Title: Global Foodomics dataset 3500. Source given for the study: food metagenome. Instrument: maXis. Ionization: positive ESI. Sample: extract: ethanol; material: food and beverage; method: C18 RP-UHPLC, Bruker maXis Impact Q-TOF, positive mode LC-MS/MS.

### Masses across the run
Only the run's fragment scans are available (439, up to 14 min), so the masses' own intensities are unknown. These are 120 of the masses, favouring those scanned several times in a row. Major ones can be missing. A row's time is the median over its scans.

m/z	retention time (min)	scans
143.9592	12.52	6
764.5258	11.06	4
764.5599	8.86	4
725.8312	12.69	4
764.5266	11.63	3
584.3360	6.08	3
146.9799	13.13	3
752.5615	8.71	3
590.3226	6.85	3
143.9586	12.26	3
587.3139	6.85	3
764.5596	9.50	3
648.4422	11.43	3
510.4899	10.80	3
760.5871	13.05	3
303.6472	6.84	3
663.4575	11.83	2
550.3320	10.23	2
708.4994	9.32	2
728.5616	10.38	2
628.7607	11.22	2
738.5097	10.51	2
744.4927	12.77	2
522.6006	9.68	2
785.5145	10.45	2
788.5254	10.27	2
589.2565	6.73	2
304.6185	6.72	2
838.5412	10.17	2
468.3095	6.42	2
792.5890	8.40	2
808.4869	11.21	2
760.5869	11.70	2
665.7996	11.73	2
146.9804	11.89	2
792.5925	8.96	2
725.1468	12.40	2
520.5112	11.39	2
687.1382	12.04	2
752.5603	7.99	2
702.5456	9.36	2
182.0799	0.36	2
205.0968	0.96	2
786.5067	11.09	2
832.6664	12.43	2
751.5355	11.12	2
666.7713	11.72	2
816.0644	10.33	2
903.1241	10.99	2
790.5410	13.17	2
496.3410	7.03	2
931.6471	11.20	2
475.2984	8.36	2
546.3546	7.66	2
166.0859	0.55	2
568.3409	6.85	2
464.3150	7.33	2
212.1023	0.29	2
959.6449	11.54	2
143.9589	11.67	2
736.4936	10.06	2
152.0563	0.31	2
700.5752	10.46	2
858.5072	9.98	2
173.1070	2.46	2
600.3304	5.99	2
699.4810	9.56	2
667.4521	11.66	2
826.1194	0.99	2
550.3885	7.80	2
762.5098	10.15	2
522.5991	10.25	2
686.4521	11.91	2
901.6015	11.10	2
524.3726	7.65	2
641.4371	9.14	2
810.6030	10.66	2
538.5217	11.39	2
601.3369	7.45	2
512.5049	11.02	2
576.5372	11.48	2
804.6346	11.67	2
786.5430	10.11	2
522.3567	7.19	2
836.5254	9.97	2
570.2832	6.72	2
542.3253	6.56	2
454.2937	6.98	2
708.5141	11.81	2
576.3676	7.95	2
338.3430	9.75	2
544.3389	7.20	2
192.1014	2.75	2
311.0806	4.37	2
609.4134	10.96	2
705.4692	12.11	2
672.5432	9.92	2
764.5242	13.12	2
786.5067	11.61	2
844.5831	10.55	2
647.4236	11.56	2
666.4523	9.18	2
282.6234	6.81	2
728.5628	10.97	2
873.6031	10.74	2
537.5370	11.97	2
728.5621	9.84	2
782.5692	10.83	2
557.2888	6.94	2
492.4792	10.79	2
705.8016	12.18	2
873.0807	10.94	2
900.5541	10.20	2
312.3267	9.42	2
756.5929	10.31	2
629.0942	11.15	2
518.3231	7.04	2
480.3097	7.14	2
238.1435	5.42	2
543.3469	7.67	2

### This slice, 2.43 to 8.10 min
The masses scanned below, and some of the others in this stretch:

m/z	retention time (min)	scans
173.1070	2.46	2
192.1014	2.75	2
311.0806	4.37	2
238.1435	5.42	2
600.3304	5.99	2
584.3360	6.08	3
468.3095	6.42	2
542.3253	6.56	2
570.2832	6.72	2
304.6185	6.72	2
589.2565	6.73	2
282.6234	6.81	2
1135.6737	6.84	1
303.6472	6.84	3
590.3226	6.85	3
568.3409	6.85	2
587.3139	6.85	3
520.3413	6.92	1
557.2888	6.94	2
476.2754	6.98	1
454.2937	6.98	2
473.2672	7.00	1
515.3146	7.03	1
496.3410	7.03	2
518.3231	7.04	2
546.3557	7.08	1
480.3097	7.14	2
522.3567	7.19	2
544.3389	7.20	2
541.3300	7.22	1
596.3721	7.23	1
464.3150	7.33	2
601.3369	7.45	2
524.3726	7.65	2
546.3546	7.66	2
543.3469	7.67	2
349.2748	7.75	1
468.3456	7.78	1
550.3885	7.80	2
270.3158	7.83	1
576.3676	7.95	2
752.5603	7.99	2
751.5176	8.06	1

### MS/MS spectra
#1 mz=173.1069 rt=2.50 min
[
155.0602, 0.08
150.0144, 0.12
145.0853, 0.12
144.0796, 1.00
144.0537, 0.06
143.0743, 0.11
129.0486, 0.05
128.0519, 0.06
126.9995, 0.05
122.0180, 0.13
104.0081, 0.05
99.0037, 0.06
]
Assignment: Best ion formula, uncertain: C11H13N2+. The call may need more than this one scan.

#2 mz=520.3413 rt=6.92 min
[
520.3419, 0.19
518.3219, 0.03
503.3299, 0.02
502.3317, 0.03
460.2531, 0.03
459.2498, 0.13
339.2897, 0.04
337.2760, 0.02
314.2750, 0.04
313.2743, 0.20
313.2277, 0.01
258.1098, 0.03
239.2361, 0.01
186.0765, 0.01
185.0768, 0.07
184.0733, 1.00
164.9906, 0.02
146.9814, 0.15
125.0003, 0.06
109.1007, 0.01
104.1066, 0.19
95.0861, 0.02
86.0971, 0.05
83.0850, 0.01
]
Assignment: A weak lead: LPC 18:2, C26H50NO7P, [M+H]+.
Peaks:
86.0971 C5H12N+
104.1066 C5H14NO+
125.0003 C2H6O4P+
313.2743 C19H37O3+
520.3419 C26H51NO7P+ precursor

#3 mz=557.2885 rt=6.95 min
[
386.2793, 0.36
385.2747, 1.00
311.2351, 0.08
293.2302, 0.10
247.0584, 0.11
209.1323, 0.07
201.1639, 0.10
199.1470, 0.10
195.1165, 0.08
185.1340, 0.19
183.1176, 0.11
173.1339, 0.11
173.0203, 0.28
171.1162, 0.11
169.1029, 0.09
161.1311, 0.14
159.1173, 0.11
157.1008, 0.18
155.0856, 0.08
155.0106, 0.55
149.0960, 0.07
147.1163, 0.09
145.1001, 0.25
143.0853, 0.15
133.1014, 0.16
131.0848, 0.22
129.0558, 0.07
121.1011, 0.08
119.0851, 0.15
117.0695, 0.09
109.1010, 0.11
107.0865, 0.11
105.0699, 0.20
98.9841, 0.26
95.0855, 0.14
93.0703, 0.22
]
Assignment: A weak lead: LPG 22:6, C28H45O9P, [M+H]+.
Peaks:
93.0703 C7H9+
95.0855 C7H11+
98.9841 H4O4P+
105.0699 C8H9+
107.0865 C8H11+
109.1010 C8H13+
117.0695 C9H9+
119.0851 C9H11+
121.1011 C9H13+
131.0848 C10H11+
133.1014 C10H13+
143.0853 C11H11+
145.1001 C11H13+
147.1163 C11H15+
149.0960 C10H13O+
155.0106 C3H8O5P+
155.0856 C12H11+
157.1008 C12H13+
159.1173 C12H15+
171.1162 C13H15+
173.0203 C3H10O6P+
183.1176 C14H15+
195.1165 C15H15+
199.1470 C15H19+
201.1639 C15H21+
209.1323 C16H17+
293.2302 C15H33O5+
385.2747 C25H37O3+

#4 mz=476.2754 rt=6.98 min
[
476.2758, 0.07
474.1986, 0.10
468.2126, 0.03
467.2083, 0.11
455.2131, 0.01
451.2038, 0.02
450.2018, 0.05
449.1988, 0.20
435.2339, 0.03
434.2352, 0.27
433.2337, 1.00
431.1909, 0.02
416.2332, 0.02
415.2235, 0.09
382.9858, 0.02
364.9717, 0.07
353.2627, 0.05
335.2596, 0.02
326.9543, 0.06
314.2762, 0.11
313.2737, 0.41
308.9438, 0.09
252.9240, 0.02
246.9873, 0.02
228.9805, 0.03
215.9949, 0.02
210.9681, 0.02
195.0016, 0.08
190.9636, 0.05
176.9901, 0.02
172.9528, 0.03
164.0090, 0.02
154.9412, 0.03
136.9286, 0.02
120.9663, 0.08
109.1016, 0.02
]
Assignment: A weak lead: LPE 16:0, C21H44NO7P, [M+Na]+.
Peaks:
195.0016 C3H9NaO6P+
313.2737 C19H37O3+
415.2235 C19H37NaO6P+ (C2H7NO lost)
433.2337 C19H39NaO7P+ (C2H5N lost)
476.2758 C21H44NNaO7P+ precursor

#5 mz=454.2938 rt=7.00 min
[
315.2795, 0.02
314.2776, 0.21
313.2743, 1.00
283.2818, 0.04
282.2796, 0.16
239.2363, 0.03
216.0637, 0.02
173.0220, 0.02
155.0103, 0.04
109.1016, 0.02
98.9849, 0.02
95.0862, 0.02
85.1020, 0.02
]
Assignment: Appears at about the same time as scan 4, and the two masses fit one molecule, C21H44NO7P, as [M+Na]+ there and [M+H]+ here. [M+H]+ of LPE 16:0, C21H44NO7P (rule-based lipid annotation).
Peaks:
155.0103 C3H8O5P+
282.2796 C18H36NO+
313.2743 C19H37O3+

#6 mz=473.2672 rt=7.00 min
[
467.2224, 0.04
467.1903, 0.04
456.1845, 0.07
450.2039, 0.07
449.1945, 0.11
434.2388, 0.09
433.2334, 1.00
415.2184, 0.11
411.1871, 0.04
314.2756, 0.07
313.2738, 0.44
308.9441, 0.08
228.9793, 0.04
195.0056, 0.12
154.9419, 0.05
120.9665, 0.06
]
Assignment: Best ion formula, uncertain: C22H43NaO7P+. Another ion of the same compound would help confirm this.
Peaks:
313.2738 C19H37O3+

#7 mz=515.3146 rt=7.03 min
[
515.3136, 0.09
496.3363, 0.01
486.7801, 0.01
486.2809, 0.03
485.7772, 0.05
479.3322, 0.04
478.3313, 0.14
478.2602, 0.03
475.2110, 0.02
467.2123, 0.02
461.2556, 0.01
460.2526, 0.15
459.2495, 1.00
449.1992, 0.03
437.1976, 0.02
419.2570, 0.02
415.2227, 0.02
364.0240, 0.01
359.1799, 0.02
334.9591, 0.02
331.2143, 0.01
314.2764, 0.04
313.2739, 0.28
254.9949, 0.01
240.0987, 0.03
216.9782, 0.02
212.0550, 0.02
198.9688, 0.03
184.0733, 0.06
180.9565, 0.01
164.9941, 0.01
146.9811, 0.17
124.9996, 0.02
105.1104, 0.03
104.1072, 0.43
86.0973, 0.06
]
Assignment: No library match. No formula scored well. Precursor loses C4H8 to 459.2495. Fragments with one fitting formula: 104.1072 C5H14NO+, 86.0973 C5H12N+. Commonly read as 104.1072 (choline), though other structures fit.

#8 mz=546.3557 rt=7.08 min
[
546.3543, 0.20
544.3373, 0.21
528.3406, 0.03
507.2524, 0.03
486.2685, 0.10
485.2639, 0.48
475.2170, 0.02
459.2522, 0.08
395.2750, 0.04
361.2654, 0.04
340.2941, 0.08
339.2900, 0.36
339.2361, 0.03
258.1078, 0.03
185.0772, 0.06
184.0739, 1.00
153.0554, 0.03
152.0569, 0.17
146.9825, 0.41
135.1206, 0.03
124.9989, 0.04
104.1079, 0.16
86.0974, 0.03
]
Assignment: Likely formula C28H52NO7P ([M+H]+, ion C28H53NO7P+). Class: Glycerophospholipids.
Peaks:
104.1079 C5H14NO+
124.9989 C2H6O4P+
339.2900 C21H39O3+
459.2522 C23H40O7P+ (C5H13N lost)
546.3543 C28H53NO7P+ precursor

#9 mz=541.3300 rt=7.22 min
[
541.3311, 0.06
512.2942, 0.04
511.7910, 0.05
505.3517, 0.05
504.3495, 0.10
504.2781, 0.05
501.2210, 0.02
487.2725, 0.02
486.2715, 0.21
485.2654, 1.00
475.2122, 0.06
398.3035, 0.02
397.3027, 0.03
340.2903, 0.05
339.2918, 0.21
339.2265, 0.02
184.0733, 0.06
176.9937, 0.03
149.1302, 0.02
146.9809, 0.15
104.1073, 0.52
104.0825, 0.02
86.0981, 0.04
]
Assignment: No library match. No formula scored well. Precursor loses C4H8 to 485.2654. Fragments with one fitting formula: 104.1073 C5H14NO+. Commonly read as 104.1073 (choline), though other structures fit.

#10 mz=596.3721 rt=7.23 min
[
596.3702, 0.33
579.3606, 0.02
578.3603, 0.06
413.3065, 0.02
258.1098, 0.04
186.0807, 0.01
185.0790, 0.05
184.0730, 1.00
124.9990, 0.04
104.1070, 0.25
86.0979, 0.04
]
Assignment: Lipid: LPC 24:6 (C32H54NO7P, [M+H]+).
Peaks:
104.1070 C5H14NO+
124.9990 C2H6O4P+
258.1098 C8H21NO6P+
578.3603 C32H53NO6P+ (H2O lost)
596.3702 C32H55NO7P+ precursor

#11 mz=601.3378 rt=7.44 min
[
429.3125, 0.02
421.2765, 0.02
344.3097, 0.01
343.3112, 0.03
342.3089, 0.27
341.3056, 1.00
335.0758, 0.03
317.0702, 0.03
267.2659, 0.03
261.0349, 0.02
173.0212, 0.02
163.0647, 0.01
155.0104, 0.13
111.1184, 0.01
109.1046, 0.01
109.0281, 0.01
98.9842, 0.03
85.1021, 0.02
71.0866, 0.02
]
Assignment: Likely the lipid LPI 18:0 (C27H53O12P, [M+H]+).
Peaks:
155.0104 C3H8O5P+
341.3056 C21H41O3+

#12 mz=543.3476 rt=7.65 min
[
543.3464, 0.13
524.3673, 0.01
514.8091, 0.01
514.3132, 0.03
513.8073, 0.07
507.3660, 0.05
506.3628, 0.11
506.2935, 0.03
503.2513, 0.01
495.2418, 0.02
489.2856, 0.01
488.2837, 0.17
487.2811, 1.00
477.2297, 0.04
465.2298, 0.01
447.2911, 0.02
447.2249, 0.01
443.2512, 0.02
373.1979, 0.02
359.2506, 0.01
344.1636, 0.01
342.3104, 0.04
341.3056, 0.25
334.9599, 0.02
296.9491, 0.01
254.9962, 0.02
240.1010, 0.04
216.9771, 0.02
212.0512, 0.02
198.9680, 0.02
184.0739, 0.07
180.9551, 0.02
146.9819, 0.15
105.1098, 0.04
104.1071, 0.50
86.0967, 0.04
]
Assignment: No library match. No formula scored well. Precursor loses C4H8 to 487.2811. Fragments with one fitting formula: 104.1071 C5H14NO+. Commonly read as 104.1071 (choline), though other structures fit.

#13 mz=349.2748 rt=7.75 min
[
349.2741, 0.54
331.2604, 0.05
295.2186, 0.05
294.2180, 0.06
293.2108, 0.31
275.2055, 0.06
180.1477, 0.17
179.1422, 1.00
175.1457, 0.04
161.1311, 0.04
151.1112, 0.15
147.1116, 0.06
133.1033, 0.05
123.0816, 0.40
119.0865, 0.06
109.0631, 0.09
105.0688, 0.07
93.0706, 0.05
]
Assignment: Likely formula C22H36O3 ([M+H]+, ion C22H37O3+). A better scan would help confirm this.
Peaks:
93.0706 C7H9+
105.0688 C8H9+
119.0865 C9H11+
151.1112 C10H15O+
179.1422 C12H19O+
293.2108 C18H29O3+ (C4H8 lost)
349.2741 C22H37O3+ precursor

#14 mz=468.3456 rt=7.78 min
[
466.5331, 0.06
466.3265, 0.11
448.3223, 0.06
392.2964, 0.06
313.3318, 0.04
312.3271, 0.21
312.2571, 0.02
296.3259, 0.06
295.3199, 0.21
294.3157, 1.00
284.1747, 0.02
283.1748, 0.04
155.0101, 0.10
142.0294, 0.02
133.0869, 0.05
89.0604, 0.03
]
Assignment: Likely the lipid LPE O-18:0 (C23H50NO6P, [M+H]+).
Peaks:
155.0101 C3H8O5P+
294.3157 C20H40N+
312.3271 C20H42NO+

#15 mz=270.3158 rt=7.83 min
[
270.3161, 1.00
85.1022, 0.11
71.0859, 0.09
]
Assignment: The ion is C18H40N+. Class: Organonitrogen compounds.
Peaks:
71.0859 C5H11+
85.1022 C6H13+
270.3161 C18H40N+ precursor

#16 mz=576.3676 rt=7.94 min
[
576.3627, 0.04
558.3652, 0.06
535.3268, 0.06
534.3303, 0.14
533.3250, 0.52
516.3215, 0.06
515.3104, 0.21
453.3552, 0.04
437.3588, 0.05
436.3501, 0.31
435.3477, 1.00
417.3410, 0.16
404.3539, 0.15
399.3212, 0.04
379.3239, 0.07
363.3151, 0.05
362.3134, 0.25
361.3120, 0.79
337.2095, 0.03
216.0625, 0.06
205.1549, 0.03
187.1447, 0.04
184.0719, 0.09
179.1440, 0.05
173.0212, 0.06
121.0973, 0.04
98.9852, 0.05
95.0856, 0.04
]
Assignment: The ion is C29H55NO8P+. Class: Glycerophospholipids.
Peaks:
98.9852 H4O4P+
173.0212 C3H10O6P+
179.1440 C12H19O+
216.0625 C5H15NO6P+
361.3120 C24H41O2+
404.3539 C26H46NO2+
435.3477 C27H47O4+
515.3104 C27H48O7P+ (C2H7NO lost)
533.3250 C27H50O8P+ (C2H5N lost)
576.3627 C29H55NO8P+ precursor

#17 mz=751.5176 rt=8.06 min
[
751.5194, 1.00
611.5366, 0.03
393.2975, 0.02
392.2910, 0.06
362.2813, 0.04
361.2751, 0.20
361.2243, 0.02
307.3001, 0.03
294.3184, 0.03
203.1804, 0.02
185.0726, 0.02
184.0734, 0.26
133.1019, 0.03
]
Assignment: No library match. Formula candidates: C46H71O8+ 0.10. Fragments with one fitting formula: 133.1019 C10H13+.

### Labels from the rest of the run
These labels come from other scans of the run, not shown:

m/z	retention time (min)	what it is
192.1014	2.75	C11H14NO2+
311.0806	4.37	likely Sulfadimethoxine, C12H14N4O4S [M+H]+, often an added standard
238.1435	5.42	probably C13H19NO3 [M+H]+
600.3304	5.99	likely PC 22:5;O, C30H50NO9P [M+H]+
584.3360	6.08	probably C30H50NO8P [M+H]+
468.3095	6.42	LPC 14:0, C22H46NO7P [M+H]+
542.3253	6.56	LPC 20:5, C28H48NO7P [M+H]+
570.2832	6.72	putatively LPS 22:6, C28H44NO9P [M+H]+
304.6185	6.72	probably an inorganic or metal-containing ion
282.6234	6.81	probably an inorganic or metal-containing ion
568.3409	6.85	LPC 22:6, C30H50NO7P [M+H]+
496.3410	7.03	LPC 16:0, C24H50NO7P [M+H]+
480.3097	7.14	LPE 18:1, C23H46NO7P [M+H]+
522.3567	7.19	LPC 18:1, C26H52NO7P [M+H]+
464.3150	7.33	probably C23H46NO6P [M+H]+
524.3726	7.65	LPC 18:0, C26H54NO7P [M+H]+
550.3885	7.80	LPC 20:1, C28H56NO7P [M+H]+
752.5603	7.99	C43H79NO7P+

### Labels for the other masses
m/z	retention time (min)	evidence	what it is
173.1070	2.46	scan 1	tentatively C11H13N2+
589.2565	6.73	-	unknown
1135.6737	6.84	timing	probably [2M+H]+ of the molecule that gives 568.3409 (LPC 22:6)
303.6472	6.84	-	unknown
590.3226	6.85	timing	probably [M+Na]+ of the molecule that gives 568.3409 (LPC 22:6)
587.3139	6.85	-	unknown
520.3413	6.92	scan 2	tentatively LPC 18:2, C26H50NO7P [M+H]+
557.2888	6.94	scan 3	tentatively LPG 22:6, C28H45O9P [M+H]+
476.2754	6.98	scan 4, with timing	probably [M+Na]+ of the molecule that gives 454.2937 (LPE 16:0)
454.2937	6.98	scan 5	LPE 16:0, C21H44NO7P [M+H]+
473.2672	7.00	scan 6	tentatively C22H43NaO7P+
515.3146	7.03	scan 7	unknown
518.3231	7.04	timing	probably [M+Na]+ of the molecule that gives 496.3410 (LPC 16:0)
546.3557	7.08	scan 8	probably C28H52NO7P [M+H]+
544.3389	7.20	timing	probably [M+Na]+ of the molecule that gives 522.3567 (LPC 18:1)
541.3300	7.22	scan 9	unknown
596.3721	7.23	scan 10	LPC 24:6, C32H54NO7P [M+H]+
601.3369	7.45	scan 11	likely LPI 18:0, C27H53O12P [M+H]+
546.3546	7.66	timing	probably [M+Na]+ of the molecule that gives 524.3726 (LPC 18:0)
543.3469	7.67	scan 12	unknown
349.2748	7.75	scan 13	probably C22H36O3 [M+H]+
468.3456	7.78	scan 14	likely LPE O-18:0, C23H50NO6P [M+H]+
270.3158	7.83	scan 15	C18H40N+
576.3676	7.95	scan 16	C29H55NO8P+
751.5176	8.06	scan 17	unknown

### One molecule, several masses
- At 6.85 min, 3 masses probably come from one molecule, LPC 22:6 (C30H50NO7P): 568.3409 [M+H]+, 590.3226 [M+Na]+ and 1135.6737 [2M+H]+.
- At 6.98 min, 2 masses probably come from one molecule, LPE 16:0 (C21H44NO7P): 454.2937 [M+H]+ and 476.2754 [M+Na]+.
- At 7.03 min, 2 masses probably come from one molecule, LPC 16:0 (C24H50NO7P): 496.3410 [M+H]+ and 518.3231 [M+Na]+.
- At 7.19 min, 2 masses probably come from one molecule, LPC 18:1 (C26H52NO7P): 522.3567 [M+H]+ and 544.3389 [M+Na]+.
- At 7.65 min, 2 masses probably come from one molecule, LPC 18:0 (C26H54NO7P): 524.3726 [M+H]+ and 546.3546 [M+Na]+.